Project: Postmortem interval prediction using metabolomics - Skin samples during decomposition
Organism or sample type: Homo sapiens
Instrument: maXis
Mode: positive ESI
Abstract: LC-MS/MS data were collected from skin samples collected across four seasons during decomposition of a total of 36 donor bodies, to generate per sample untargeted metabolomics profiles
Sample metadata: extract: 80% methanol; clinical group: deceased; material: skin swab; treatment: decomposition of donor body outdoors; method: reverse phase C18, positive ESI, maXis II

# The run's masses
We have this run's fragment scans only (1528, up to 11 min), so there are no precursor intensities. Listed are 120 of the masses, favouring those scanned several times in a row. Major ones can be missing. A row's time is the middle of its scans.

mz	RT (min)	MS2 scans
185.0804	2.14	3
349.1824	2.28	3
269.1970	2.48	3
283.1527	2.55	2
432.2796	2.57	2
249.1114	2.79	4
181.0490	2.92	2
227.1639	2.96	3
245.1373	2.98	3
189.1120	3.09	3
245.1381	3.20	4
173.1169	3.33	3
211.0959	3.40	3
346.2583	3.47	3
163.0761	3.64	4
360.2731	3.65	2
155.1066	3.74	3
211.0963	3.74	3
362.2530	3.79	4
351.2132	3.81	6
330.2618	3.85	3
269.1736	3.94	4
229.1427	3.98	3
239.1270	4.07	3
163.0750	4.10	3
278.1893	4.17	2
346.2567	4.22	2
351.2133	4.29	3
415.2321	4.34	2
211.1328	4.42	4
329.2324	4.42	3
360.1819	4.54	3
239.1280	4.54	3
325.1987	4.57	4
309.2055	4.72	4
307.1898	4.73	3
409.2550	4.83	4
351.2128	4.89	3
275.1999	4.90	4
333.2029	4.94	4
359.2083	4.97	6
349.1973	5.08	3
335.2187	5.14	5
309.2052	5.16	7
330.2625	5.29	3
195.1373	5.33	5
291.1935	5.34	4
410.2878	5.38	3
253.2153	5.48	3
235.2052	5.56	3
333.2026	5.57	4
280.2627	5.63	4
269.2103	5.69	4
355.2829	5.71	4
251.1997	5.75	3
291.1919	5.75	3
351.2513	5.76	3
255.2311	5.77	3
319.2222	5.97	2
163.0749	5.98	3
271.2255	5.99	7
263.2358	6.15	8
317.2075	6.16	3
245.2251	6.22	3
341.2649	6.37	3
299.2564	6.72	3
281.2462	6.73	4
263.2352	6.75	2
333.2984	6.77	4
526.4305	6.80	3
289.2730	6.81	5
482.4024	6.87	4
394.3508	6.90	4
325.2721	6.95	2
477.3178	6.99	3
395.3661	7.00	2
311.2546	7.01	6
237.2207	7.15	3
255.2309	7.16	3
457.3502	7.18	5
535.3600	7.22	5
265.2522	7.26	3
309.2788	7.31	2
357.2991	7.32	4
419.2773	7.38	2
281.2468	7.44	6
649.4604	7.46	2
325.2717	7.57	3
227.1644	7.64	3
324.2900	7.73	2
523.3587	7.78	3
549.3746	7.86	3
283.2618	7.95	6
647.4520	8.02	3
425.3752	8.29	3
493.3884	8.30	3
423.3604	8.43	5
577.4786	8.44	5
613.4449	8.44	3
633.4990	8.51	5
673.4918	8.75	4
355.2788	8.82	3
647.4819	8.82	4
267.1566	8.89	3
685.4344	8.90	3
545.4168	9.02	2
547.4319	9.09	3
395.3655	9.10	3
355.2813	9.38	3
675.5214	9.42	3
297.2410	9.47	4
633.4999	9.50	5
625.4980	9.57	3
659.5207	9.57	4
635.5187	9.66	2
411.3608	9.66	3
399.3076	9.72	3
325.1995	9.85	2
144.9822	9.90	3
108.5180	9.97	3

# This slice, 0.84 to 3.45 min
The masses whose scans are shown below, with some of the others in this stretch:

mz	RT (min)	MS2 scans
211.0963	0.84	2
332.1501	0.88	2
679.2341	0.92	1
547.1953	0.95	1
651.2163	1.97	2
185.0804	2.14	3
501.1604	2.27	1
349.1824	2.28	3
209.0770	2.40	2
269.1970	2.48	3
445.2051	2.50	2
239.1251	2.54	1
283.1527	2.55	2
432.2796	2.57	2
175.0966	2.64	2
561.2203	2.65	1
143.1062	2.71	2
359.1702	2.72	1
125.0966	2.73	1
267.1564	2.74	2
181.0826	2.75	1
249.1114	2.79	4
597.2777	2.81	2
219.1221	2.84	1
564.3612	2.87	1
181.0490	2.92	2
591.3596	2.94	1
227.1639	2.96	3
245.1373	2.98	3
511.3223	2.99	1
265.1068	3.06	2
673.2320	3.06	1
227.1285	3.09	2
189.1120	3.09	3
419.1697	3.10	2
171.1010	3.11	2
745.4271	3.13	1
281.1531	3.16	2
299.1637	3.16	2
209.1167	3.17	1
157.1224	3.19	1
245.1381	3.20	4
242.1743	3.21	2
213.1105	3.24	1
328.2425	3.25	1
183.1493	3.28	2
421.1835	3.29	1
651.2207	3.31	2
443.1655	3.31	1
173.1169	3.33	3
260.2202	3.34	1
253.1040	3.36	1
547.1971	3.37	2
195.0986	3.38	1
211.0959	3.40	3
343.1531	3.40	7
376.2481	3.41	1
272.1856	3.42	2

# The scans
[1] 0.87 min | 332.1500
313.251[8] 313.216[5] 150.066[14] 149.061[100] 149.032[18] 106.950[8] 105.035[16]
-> C18H18O5, seen as [M+NH4]+; assigned to Diethylene glycol dibenzoate, O=C(OCCOCCOC(=O)c1ccccc1)c1ccccc1. Confidence 0.95.
Structure candidates for C18H18O5 [M+NH4]+, most likely first: Diethylene glycol dibenzoate, O=C(OCCOCCOC(=O)c1ccccc1)c1ccccc1: 95%; none of these: 5%
Peak assignments: 149.061: C9H9O2+ (piece *CCOC(=O)c1ccccc1); 105.035: C7H5O+ benzoyl

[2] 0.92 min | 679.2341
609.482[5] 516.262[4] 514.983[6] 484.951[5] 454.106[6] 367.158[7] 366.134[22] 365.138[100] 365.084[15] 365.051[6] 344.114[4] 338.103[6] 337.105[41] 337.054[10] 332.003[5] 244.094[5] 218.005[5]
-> Formula candidates: C36H39O13+ 0.23.

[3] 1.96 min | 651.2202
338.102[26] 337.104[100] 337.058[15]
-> The ion is C36H36NaO10+. Confidence 0.97.
Peak assignments: 337.058: C15H13O9+

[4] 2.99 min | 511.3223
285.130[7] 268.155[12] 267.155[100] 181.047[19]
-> The ion is C26H48NaO8+. Confidence 0.98.
Peak assignments: 267.155: C13H24NaO4+; 181.047: C7H10NaO4+

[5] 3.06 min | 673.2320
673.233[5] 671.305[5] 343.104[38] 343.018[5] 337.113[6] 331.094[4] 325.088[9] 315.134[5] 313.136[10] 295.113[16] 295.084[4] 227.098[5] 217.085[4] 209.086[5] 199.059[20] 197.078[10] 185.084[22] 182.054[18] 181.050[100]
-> Likely formula C30H40O17 ([M+H]+, ion C30H41O17+). Confidence 0.93.
Peak assignments: 673.233: precursor; 343.104: C15H19O9+; 343.018: C9H11O14+; 337.113: C13H21O10+; 331.094: C21H15O4+; 325.088: C22H13O3+; 295.113: C22H15O+; 295.084: C14H15O7+; 217.085: C13H13O3+; 199.059: C9H11O5+; 181.050: C9H9O4+

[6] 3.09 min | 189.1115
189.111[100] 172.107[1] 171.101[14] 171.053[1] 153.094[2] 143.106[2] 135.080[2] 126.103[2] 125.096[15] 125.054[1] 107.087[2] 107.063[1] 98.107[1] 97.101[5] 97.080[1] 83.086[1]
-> Neutral formula C9H16O4 ([M+H]+); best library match Azelaic acid, SMILES O=C(O)CCCCCCCC(=O)O.
Peak assignments: 189.111: precursor; 171.101: C9H15O3+ loss of H2O; 143.106: C8H15O2+ loss of CH2O2; 135.080: C9H11O+ loss of 3 H2O; 125.096: C8H13O+ loss of CH2O2 + H2O; 107.087: C8H11+; 97.101: C7H13+ loss of C2H4O4; 83.086: C6H11+

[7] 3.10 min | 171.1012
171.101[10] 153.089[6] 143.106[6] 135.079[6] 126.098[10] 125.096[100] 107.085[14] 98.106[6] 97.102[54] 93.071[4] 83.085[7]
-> Elutes with scan 6, and the two masses fit one molecule, C9H16O4, as [M+H]+ there and [M+H-H2O]+ here. That would make the ion C9H15O3+.
Peak assignments: 171.101: precursor; 143.106: C8H15O2+ loss of CO; 135.079: C9H11O+ loss of 2 H2O; 125.096: C8H13O+ loss of CH2O2; 107.085: C8H11+ loss of CH2O2 + H2O; 97.102: C7H13+ loss of C2H2O3; 93.071: C7H9+ loss of C2H6O3; 83.085: C6H11+ loss of C3H4O3

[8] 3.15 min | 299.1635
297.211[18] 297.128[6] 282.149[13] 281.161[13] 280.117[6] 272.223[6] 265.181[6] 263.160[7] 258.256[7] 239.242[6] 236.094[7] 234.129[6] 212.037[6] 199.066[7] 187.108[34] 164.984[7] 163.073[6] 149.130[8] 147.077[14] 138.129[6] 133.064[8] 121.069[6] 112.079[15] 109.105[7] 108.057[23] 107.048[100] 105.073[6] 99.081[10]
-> The ion is C19H23O3+. Confidence 0.92.
Peak assignments: 133.064: C9H9O+; 107.048: C7H7O+; 99.081: C6H11O+

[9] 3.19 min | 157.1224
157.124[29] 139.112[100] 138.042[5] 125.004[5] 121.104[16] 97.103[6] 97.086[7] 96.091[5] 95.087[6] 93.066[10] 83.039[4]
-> Likely formula C9H16O2 ([M+H]+, ion C9H17O2+). A better scan would help confirm this. Confidence 0.92.
Structure candidates for C9H16O2 [M+H]+, most likely first: Delta-nonalactone, CCCCC1CCCC(=O)O1: 22%; -Nonanolactone, CCCCCC1CCC(=O)O1: 7%; 3-Methyl-4-octanolide, CCCCC1OC(=O)CC1C: 5%; none of these: 66%
Peak assignments: 157.124: precursor; 139.112: C9H15O+ loss of H2O; 95.087: C7H11+ loss of C2H6O2

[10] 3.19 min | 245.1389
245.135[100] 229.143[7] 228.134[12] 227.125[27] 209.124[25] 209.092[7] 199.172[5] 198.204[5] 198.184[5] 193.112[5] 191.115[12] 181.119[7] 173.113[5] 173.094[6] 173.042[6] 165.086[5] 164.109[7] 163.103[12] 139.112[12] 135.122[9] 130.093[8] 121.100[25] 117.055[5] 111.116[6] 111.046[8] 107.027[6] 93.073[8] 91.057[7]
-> Low-mass fragments fit 111.116 C8H15+, 111.046 C6H7O2+.

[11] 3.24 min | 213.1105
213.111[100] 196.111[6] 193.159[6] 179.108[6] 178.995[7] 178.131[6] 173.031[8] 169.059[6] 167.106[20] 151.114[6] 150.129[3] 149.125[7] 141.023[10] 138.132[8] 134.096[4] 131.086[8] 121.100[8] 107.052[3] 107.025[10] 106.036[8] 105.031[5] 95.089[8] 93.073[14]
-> The ion is C11H17O4+. A better scan would help confirm this.

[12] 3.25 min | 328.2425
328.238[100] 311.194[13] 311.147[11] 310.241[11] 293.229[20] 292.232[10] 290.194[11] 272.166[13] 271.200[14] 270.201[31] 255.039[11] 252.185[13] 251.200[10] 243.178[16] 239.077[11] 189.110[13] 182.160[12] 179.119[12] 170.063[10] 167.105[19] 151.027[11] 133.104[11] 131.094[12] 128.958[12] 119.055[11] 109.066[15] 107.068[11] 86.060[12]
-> Low-mass fragments fit 109.066 C7H9O+, 86.060 C4H8NO+.

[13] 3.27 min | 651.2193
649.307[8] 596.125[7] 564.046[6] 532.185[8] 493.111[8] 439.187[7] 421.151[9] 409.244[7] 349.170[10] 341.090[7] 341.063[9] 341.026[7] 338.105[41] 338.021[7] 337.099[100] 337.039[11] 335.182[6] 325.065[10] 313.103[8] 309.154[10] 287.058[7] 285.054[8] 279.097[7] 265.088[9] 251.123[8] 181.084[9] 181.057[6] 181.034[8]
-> The ion is C36H36NaO10+. A better scan would help confirm this. Confidence 0.95.
Peak assignments: 341.090: C15H17O9+; 309.154: C13H25O8+; 287.058: C15H11O6+; 279.097: C16H16NaO3+; 251.123: C12H20NaO4+; 181.034: C5H9O7+

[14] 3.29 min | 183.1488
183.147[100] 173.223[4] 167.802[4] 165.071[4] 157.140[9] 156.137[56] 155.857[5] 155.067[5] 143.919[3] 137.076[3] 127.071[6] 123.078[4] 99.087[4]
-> Likely formula C10H18N2O ([M+H]+, ion C10H19N2O+). A better scan would help confirm this. Confidence 0.92.
Peak assignments: 156.137: C9H18NO+ loss of HCN

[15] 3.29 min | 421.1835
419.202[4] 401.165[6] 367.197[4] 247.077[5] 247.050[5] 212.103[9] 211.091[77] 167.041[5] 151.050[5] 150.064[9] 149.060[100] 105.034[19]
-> [2M+H]+ of C11H14O4; best candidate, uncertain: 2-(2-Hydroxyethoxy)ethyl benzoate, O=C(OCCOCCO)c1ccccc1. This ion alone may not settle the call. Confidence 0.69.
Peak assignments: 149.060: C9H9O2+; 105.034: C7H5O+

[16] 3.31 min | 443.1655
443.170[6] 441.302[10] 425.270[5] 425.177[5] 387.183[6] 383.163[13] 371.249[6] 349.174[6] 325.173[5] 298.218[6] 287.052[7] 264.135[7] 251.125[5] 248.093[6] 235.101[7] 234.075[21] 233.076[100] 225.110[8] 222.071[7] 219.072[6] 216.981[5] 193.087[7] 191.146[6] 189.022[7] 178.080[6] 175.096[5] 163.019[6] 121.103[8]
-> Elutes with scan 15, and together they fit one molecule, C11H14O4, as [2M+H]+ there and [2M+Na]+ here. So this ion is probably C22H28NaO8+.

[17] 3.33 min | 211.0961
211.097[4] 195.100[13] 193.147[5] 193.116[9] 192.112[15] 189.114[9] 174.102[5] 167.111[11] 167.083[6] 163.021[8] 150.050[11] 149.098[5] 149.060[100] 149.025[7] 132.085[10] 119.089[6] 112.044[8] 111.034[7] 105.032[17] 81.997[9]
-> [M+H]+ of C11H14O4; best candidate, uncertain: 2-(2-Hydroxyethoxy)ethyl benzoate, O=C(OCCOCCO)c1ccccc1. Confidence 0.60.
Structure candidates for C11H14O4 [M+H]+, most likely first: 2-(2-Hydroxyethoxy)ethyl benzoate, O=C(OCCOCCO)c1ccccc1: 60%; none of these: 40%
Peak assignments: 211.097: precursor; 149.098: C10H13O+ loss of CH2O3; 149.060: C9H9O2+ loss of C2H6O2; 149.025: C8H5O3+; 105.032: C7H5O+

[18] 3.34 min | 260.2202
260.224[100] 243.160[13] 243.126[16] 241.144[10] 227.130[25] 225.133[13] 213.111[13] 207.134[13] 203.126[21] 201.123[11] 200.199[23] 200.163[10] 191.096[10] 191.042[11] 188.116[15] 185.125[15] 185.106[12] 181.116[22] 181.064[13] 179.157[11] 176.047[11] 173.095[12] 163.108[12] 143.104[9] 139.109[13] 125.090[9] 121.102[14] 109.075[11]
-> The ion is C14H30NO3+. A better scan would help confirm this. Much of the strong signal is not assigned to this ion.

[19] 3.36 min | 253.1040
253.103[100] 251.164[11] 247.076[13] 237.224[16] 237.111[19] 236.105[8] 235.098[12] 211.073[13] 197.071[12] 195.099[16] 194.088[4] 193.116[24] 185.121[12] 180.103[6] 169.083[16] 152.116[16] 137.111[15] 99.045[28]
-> Ion formula probably C11H18NaO5+. This ion alone may not settle the call.

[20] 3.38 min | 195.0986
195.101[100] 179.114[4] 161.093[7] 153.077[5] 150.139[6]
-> The ion is C9H16NaO3+. This ion alone may not settle the call.

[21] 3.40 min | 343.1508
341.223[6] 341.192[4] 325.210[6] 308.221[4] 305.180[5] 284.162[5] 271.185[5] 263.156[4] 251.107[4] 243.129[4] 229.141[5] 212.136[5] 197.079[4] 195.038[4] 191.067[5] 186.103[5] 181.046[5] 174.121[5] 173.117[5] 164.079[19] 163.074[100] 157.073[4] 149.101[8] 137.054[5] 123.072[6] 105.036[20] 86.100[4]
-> Likely Di(propylene glycol) dibenzoate, CC(COCC(C)OC(=O)c1ccccc1)OC(=O)c1ccccc1 or a close isomer (C20H22O5, [M+H]+). Confidence 0.75.
Structure candidates for C20H22O5 [M+H]+, most likely first: Di(propylene glycol) dibenzoate, CC(COCC(C)OC(=O)c1ccccc1)OC(=O)c1ccccc1: 43%; 2-(2-benzoyloxypropoxy)propyl benzoate, CC(COC(=O)c1ccccc1)OCC(C)OC(=O)c1ccccc1: 6%; 3-(3-benzoyloxypropoxy)propyl benzoate, O=C(OCCCOCCCOC(=O)c1ccccc1)c1ccccc1: 4%; none of these: 47%
Peak assignments: 251.107: C17H15O2+ loss of C3H8O3; 173.117: C9H17O3+; 163.074: C10H11O2+

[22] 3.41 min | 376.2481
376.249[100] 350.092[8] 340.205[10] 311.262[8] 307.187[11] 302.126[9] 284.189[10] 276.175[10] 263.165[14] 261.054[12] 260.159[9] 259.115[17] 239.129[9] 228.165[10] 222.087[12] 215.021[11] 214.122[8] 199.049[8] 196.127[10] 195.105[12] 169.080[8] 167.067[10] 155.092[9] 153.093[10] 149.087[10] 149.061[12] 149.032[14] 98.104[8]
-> Unassigned.

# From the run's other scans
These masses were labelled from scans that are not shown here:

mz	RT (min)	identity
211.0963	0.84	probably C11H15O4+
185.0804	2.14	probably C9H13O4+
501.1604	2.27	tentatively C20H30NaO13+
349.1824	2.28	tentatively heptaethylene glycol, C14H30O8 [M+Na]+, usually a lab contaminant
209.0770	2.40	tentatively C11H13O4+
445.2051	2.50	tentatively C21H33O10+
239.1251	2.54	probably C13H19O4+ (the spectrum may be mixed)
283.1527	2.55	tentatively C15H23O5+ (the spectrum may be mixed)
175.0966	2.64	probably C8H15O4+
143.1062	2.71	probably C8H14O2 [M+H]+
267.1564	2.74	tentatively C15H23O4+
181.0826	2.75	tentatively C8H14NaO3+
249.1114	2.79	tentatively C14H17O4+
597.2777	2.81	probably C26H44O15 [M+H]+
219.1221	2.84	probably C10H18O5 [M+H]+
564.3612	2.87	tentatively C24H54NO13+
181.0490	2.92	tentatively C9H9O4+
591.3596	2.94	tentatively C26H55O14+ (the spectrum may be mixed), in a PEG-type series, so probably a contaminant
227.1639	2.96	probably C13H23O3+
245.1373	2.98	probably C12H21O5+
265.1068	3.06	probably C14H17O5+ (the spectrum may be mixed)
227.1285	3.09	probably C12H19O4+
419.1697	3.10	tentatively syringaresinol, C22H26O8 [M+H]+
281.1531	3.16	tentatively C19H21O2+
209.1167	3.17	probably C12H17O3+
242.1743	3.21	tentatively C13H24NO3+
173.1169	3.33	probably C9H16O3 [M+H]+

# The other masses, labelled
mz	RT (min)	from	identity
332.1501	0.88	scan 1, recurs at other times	Diethylene glycol dibenzoate, C18H18O5 [M+NH4]+, usually a lab contaminant (perhaps background, or a peak's tail)
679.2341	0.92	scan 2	no label
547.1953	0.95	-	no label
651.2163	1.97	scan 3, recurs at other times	C36H36NaO10+ (perhaps background, or a peak's tail)
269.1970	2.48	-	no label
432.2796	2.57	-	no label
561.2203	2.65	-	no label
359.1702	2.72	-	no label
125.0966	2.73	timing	probably [M+H-H2O]+ of the molecule that gives 143.1062 (C8H14O2)
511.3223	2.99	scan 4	C26H48NaO8+
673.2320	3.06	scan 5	probably C30H40O17 [M+H]+
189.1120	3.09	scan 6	putatively Azelaic acid, C9H16O4 [M+H]+
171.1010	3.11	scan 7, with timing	probably [M+H-H2O]+ of the molecule that gives 189.1120 (putatively Azelaic acid)
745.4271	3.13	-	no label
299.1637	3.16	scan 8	C19H23O3+
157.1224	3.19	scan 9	probably C9H16O2 [M+H]+
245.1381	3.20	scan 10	no label
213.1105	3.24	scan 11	probably C11H17O4+
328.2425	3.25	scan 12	no label
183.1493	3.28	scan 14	probably C10H18N2O [M+H]+
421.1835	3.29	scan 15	tentatively 2-(2-Hydroxyethoxy)ethyl benzoate, C11H14O4 [2M+H]+, usually a lab contaminant
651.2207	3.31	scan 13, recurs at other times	probably C36H36NaO10+ (perhaps background, or a peak's tail)
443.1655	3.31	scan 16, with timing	probably [2M+Na]+ of the molecule that gives 421.1835 (tentatively 2-(2-Hydroxyethoxy)ethyl benzoate), usually a lab contaminant
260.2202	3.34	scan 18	probably C14H30NO3+ (the spectrum may be mixed)
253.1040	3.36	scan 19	tentatively C11H18NaO5+
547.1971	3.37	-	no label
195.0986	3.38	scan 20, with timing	probably [M+Na]+ of the molecule that gives 173.1169 (C9H16O3)
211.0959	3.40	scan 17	tentatively 2-(2-Hydroxyethoxy)ethyl benzoate, C11H14O4 [M+H]+, usually a lab contaminant
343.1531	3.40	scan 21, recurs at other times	likely Di(propylene glycol) dibenzoate or an isomer, C20H22O5 [M+H]+, usually a lab contaminant (perhaps background, or a peak's tail)
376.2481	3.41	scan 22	no label
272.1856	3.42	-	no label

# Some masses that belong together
- At 2.71 min, 2 masses probably come from one molecule, C8H14O2: 143.1062 [M+H]+ and 125.0966 [M+H-H2O]+.
- At 3.09 min, 2 masses probably come from one molecule, putatively Azelaic acid (C9H16O4): 189.1120 [M+H]+ and 171.1010 [M+H-H2O]+.
- At 3.29 min, 2 masses probably come from one molecule, tentatively 2-(2-Hydroxyethoxy)ethyl benzoate (C11H14O4), usually a lab contaminant: 421.1835 [2M+H]+ and 443.1655 [2M+Na]+.
- At 3.33 min, 2 masses probably come from one molecule, C9H16O3: 173.1169 [M+H]+ and 195.0986 [M+Na]+.